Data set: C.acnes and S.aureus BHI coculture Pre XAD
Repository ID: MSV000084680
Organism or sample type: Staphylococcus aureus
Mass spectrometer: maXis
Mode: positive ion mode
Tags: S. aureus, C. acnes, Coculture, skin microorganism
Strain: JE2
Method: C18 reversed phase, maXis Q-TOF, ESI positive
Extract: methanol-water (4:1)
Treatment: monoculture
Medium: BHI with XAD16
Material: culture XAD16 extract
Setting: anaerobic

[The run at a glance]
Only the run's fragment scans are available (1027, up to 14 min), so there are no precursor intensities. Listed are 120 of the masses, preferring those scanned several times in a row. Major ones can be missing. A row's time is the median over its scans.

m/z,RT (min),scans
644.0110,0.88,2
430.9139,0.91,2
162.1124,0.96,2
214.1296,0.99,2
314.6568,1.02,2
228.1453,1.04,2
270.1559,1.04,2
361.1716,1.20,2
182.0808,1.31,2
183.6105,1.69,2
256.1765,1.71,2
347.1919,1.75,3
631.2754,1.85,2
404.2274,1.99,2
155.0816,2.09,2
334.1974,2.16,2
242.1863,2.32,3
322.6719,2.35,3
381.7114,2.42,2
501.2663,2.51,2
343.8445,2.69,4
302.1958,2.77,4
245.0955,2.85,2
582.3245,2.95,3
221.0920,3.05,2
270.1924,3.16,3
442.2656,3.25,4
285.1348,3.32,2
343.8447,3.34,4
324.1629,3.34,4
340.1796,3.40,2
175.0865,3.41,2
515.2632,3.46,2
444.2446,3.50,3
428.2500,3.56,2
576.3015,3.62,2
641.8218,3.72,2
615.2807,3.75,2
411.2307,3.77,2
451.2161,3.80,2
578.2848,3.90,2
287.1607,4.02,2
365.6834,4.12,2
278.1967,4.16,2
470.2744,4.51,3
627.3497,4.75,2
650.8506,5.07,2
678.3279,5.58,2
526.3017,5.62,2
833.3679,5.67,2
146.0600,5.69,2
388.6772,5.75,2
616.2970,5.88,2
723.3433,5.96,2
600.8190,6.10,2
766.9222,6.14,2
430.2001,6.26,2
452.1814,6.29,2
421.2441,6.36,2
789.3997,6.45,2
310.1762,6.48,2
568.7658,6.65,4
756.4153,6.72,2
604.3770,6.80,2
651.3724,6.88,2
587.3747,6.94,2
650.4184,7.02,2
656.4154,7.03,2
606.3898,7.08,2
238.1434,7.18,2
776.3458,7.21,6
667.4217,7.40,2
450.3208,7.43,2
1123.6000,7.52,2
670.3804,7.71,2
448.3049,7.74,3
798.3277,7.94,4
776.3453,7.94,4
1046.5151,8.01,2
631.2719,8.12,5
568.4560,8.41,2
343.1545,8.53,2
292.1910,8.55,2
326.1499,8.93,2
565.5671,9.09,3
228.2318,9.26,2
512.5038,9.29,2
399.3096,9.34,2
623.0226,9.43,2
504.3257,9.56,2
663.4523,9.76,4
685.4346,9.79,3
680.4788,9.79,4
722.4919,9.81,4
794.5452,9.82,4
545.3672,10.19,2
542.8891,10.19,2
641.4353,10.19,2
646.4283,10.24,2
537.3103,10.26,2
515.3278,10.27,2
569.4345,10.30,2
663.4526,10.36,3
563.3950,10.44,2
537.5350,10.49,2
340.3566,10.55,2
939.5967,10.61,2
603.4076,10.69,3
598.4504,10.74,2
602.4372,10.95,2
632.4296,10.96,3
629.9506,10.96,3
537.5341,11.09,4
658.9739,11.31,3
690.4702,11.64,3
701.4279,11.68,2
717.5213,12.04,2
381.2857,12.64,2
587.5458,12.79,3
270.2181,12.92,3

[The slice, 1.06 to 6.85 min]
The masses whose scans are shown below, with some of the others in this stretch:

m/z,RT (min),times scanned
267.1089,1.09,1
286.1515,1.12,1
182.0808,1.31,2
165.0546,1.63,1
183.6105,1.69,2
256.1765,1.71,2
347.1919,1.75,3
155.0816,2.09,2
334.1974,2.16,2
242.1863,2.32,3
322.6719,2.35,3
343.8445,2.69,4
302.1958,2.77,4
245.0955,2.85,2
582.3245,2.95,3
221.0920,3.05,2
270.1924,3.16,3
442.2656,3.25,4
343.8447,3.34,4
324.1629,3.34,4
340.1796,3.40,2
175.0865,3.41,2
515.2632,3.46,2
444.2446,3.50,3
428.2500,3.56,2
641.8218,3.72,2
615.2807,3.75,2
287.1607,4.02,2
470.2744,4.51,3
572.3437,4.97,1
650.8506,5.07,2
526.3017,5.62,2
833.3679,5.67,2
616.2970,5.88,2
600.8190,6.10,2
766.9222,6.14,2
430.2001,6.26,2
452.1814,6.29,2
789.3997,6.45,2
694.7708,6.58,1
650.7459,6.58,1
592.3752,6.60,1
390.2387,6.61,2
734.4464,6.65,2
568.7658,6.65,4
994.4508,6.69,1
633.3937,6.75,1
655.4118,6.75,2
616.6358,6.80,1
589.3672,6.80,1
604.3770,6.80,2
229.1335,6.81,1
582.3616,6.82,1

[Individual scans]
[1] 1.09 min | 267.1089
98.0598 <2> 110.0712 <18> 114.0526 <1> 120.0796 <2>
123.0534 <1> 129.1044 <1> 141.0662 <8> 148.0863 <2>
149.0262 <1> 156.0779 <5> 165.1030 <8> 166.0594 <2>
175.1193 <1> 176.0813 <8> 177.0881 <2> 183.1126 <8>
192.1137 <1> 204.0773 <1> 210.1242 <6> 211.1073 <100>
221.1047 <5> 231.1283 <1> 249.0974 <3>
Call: Ion C11H15N4O4+, likely [M+H]+ of C11H14N4O4; structure open. Class: Carboxylic acids and derivatives.
Chance of each structure for C11H14N4O4 [M+H]+:
O=C1CCC(C(=O)NC(Cc2cnc[nH]2)C(=O)O)N1 (22%)
something else (78%)

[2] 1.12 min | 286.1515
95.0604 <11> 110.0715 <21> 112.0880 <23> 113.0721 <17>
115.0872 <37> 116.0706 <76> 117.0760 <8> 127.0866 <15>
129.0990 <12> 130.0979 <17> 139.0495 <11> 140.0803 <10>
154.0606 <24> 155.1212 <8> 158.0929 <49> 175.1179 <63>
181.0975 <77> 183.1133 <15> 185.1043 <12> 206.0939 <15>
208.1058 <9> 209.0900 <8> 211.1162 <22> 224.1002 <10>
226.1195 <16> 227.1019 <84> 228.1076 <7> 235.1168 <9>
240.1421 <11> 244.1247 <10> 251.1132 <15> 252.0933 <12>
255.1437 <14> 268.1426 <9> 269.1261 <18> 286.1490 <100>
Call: Ion C11H20N5O4+, likely [M+H]+ of C11H19N5O4; structure open. Class: Carboxylic acids and derivatives.
Chance of each structure for C11H19N5O4 [M+H]+:
NC(N)=NCCCC(NC(=O)C1CCC(=O)N1)C(=O)O (20%)
something else (80%)

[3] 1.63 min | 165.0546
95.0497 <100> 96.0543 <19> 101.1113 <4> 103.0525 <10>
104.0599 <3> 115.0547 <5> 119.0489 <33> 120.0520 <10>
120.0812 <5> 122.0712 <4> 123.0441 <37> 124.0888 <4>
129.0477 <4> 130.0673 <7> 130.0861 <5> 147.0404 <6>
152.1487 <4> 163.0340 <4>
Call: Composition C9H9O3+; not identified further. Another ion of the same compound would help confirm this.

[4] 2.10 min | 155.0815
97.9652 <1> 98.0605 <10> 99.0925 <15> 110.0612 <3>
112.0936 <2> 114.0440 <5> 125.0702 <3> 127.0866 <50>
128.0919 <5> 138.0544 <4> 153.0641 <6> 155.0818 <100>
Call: Composition C7H11N2O2+; not identified further. Class: Carboxylic acids and derivatives.

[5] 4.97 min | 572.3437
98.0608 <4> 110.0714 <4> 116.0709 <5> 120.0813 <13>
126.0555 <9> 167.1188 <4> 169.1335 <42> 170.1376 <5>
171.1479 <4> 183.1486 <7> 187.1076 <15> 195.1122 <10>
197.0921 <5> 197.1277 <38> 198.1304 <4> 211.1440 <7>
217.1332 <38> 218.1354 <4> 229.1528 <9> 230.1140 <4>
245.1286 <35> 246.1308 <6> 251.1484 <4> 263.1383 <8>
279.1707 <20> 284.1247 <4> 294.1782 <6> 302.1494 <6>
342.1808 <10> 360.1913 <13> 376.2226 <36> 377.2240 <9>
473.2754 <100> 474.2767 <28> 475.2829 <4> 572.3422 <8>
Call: Ion C30H46N5O6+, likely [M+H]+ of C30H45N5O6; structure open. Class: Polypeptides.
Chance of each structure for C30H45N5O6 [M+H]+:
CC(C)CC(NC(=O)C(Cc1ccccc1)NC(=O)C1CCCN1C(=O)C1CCCN1C(=O)C(N)C(C)C)C(=O)O (45%)
CCC(C)C(NC(=O)C(Cc1ccccc1)NC(=O)C1CCCN1C(=O)C1CCCN1C(=O)C(N)C(C)C)C(=O)O (in silico) (4%)
something else (51%)

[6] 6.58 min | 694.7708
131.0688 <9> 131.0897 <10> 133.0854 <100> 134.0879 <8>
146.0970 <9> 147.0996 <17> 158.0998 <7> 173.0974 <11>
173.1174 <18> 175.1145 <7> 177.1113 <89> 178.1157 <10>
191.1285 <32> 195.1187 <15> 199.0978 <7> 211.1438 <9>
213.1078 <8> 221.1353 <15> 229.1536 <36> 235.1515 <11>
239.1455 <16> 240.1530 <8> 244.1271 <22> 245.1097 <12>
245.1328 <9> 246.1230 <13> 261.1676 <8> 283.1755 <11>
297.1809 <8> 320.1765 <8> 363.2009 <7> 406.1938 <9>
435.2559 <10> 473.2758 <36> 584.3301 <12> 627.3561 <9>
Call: By mass alone: 146.0970 C10H12N+.

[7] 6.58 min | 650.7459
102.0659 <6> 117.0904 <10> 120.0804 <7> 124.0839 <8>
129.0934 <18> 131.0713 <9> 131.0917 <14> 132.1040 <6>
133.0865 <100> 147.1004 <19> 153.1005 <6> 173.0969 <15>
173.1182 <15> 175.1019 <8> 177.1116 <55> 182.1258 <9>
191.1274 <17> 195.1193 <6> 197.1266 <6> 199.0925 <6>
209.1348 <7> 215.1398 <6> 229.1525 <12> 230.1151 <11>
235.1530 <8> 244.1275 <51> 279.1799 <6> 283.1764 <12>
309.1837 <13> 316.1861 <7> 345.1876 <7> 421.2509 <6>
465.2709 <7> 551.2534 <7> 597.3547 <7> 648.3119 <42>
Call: By mass alone: 133.0865 C6H13O3+, 120.0804 C8H10N+. Commonly read as 133.0865 (polyethylene glycol unit), though other structures fit.

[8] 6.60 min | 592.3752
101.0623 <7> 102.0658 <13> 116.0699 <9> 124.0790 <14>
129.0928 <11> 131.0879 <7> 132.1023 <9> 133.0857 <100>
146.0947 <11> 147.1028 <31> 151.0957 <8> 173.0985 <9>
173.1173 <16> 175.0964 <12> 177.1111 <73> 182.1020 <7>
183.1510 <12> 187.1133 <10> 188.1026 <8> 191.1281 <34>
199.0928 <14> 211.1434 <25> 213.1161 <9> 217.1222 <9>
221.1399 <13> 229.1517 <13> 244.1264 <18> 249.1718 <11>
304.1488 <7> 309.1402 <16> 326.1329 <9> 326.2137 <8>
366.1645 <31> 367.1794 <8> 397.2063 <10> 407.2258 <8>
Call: By mass alone: 116.0699 C5H10NO2+, 102.0658 C3H8N3O+.

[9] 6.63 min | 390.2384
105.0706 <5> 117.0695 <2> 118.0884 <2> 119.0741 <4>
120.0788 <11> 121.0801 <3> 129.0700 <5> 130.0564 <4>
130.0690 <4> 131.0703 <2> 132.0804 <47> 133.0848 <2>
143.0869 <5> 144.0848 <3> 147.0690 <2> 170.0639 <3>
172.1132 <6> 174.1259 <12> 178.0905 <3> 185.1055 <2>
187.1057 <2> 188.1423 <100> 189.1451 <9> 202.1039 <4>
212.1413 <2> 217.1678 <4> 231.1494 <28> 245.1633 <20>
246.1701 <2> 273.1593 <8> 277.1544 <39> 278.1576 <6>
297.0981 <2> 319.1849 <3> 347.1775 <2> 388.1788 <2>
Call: Ion formula probably C21H32N3O4+.

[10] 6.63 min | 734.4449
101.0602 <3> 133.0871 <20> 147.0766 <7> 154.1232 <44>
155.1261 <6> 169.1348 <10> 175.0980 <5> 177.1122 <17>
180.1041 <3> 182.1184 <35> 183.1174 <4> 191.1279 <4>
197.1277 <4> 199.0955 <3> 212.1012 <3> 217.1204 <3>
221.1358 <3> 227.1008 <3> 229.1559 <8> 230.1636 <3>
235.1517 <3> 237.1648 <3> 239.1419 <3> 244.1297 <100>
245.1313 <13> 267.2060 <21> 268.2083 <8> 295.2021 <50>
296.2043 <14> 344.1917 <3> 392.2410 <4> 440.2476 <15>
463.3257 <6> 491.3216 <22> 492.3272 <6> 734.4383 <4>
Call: Ion C36H60N7O9+, likely [M+H]+ of C36H59N7O9; structure open.

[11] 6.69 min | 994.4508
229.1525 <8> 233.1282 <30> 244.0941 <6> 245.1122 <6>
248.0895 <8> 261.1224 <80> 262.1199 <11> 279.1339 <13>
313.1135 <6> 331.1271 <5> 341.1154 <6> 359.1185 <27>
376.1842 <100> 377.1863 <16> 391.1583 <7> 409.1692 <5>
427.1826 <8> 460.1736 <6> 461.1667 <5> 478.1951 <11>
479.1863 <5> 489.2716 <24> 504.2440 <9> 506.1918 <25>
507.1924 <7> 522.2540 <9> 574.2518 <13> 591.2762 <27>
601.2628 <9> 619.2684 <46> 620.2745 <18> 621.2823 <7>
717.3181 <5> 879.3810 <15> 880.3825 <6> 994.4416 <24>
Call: Ion formula probably C47H64N9O15+.

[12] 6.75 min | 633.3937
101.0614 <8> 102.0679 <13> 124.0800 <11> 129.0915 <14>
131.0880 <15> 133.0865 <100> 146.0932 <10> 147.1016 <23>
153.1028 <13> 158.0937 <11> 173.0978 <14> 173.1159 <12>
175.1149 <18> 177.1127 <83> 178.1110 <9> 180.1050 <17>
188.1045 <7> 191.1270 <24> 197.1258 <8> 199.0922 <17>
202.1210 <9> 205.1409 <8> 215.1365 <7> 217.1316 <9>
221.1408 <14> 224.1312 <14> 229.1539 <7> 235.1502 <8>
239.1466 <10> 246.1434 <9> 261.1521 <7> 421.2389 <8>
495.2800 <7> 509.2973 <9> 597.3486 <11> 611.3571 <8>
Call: By mass alone: 153.1028 C8H13N2O+, 133.0865 C6H13O3+, 129.0915 C7H13O2+. Commonly read as 133.0865 (polyethylene glycol unit), though other structures fit.

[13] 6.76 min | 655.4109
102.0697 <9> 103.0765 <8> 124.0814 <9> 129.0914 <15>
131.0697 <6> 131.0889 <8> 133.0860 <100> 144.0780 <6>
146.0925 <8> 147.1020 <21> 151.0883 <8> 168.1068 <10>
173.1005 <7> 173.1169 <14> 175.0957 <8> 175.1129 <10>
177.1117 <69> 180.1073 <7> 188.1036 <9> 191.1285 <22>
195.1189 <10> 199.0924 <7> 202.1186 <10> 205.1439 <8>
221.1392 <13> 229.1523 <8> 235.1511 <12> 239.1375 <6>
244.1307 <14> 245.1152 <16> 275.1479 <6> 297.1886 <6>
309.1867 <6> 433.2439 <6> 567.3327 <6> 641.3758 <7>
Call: By mass alone: 147.1020 C7H15O3+, 103.0765 C5H11O2+.

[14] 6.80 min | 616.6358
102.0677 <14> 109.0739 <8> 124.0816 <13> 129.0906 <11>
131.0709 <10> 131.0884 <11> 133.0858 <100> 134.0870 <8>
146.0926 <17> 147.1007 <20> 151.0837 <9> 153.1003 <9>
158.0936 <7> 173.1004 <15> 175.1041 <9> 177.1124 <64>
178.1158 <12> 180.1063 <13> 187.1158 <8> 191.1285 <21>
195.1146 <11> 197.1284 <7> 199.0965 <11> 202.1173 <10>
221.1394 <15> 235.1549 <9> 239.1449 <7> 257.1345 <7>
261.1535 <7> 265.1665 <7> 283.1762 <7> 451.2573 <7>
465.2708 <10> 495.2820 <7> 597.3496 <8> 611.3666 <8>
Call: By mass alone: 131.0709 C6H11O3+.

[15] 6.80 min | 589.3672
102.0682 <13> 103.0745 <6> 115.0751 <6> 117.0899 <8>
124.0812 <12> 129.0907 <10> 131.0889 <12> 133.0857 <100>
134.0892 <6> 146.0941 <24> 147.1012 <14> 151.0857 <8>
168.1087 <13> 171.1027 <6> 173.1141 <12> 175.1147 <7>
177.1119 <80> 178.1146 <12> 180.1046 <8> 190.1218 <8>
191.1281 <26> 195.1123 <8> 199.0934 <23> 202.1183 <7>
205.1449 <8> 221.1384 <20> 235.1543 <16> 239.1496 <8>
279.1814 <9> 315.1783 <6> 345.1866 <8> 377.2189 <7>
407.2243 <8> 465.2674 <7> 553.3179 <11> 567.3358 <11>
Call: No annotation.

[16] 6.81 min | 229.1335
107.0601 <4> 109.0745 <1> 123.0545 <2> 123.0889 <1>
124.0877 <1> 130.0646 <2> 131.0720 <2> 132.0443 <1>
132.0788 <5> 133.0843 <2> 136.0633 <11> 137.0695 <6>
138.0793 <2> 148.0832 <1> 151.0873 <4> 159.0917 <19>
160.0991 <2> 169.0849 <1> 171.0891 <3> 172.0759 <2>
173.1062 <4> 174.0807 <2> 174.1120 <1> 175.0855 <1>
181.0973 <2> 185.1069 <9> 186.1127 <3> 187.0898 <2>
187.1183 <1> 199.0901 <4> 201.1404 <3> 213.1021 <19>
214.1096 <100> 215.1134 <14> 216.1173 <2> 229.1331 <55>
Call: Likely Aureusimine B, CC(C)c1ncc(Cc2ccccc2)[nH]c1=O (C14H16N2O, [M+H]+).
Chance of each structure for C14H16N2O [M+H]+:
Aureusimine B, CC(C)c1ncc(Cc2ccccc2)[nH]c1=O (71%)
something else (29%)

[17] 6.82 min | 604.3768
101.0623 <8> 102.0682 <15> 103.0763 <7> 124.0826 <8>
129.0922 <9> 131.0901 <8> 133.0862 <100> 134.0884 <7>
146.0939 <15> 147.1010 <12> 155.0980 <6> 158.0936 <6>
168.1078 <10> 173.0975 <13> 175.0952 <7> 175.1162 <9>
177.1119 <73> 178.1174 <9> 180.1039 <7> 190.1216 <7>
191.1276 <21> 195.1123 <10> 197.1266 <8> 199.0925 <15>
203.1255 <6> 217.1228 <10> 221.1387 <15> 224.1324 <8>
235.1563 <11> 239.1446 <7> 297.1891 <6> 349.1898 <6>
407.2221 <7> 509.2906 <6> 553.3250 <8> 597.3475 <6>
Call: By mass alone: 129.0922 C7H13O2+, 103.0763 C5H11O2+.

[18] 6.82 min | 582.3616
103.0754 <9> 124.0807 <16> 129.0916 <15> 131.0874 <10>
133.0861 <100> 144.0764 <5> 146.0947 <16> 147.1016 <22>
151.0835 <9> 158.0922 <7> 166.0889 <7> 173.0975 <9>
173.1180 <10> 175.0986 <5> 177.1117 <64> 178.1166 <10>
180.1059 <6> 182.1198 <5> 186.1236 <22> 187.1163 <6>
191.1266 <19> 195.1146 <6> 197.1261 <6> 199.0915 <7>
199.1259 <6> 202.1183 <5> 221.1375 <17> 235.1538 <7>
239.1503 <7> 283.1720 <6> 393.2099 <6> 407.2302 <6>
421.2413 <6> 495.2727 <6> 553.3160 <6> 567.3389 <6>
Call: Ion formula probably C31H52NO9+. A better scan would help confirm this.

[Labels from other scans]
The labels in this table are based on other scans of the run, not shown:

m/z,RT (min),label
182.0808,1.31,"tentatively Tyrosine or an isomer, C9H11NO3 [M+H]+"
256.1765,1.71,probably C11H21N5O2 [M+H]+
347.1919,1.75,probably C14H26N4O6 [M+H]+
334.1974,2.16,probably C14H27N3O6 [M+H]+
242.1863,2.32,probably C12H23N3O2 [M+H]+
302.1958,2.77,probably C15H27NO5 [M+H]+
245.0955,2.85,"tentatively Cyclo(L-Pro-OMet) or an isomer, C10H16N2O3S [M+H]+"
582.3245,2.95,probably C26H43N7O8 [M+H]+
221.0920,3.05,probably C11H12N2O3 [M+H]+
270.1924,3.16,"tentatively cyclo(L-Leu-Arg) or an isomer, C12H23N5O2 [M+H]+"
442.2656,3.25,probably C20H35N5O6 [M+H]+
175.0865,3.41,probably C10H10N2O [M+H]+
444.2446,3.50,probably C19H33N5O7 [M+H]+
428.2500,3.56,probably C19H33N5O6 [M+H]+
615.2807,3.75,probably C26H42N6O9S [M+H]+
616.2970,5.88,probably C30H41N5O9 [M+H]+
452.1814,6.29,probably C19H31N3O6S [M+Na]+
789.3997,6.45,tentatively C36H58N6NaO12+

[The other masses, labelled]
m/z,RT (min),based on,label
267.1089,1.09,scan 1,probably C11H14N4O4 [M+H]+
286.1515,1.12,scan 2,probably C11H19N5O4 [M+H]+
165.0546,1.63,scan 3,probably C9H9O3+
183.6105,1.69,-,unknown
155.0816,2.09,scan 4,C7H11N2O2+
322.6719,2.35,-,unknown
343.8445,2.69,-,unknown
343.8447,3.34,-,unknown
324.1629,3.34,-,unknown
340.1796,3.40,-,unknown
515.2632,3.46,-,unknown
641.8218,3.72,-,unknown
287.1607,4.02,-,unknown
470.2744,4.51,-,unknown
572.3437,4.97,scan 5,probably C30H45N5O6 [M+H]+
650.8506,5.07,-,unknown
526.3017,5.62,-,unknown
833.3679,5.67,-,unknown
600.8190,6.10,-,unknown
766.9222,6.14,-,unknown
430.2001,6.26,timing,probably [M+H]+ of the molecule that gives 452.1814 (C19H31N3O6S)
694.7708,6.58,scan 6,unknown
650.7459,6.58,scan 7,unknown
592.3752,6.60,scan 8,unknown
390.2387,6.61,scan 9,tentatively C21H32N3O4+
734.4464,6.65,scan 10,probably C36H59N7O9 [M+H]+
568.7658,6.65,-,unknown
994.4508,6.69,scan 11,tentatively C47H64N9O15+
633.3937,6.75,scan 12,unknown
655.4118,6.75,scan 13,unknown
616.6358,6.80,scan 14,unknown
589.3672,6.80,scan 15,unknown
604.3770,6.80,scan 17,unknown
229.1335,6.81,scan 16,"likely Aureusimine B, C14H16N2O [M+H]+"
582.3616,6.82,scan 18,tentatively C31H52NO9+

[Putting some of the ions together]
- At 6.29 min, 2 masses probably come from one molecule, C19H31N3O6S: 452.1814 [M+Na]+ and 430.2001 [M+H]+.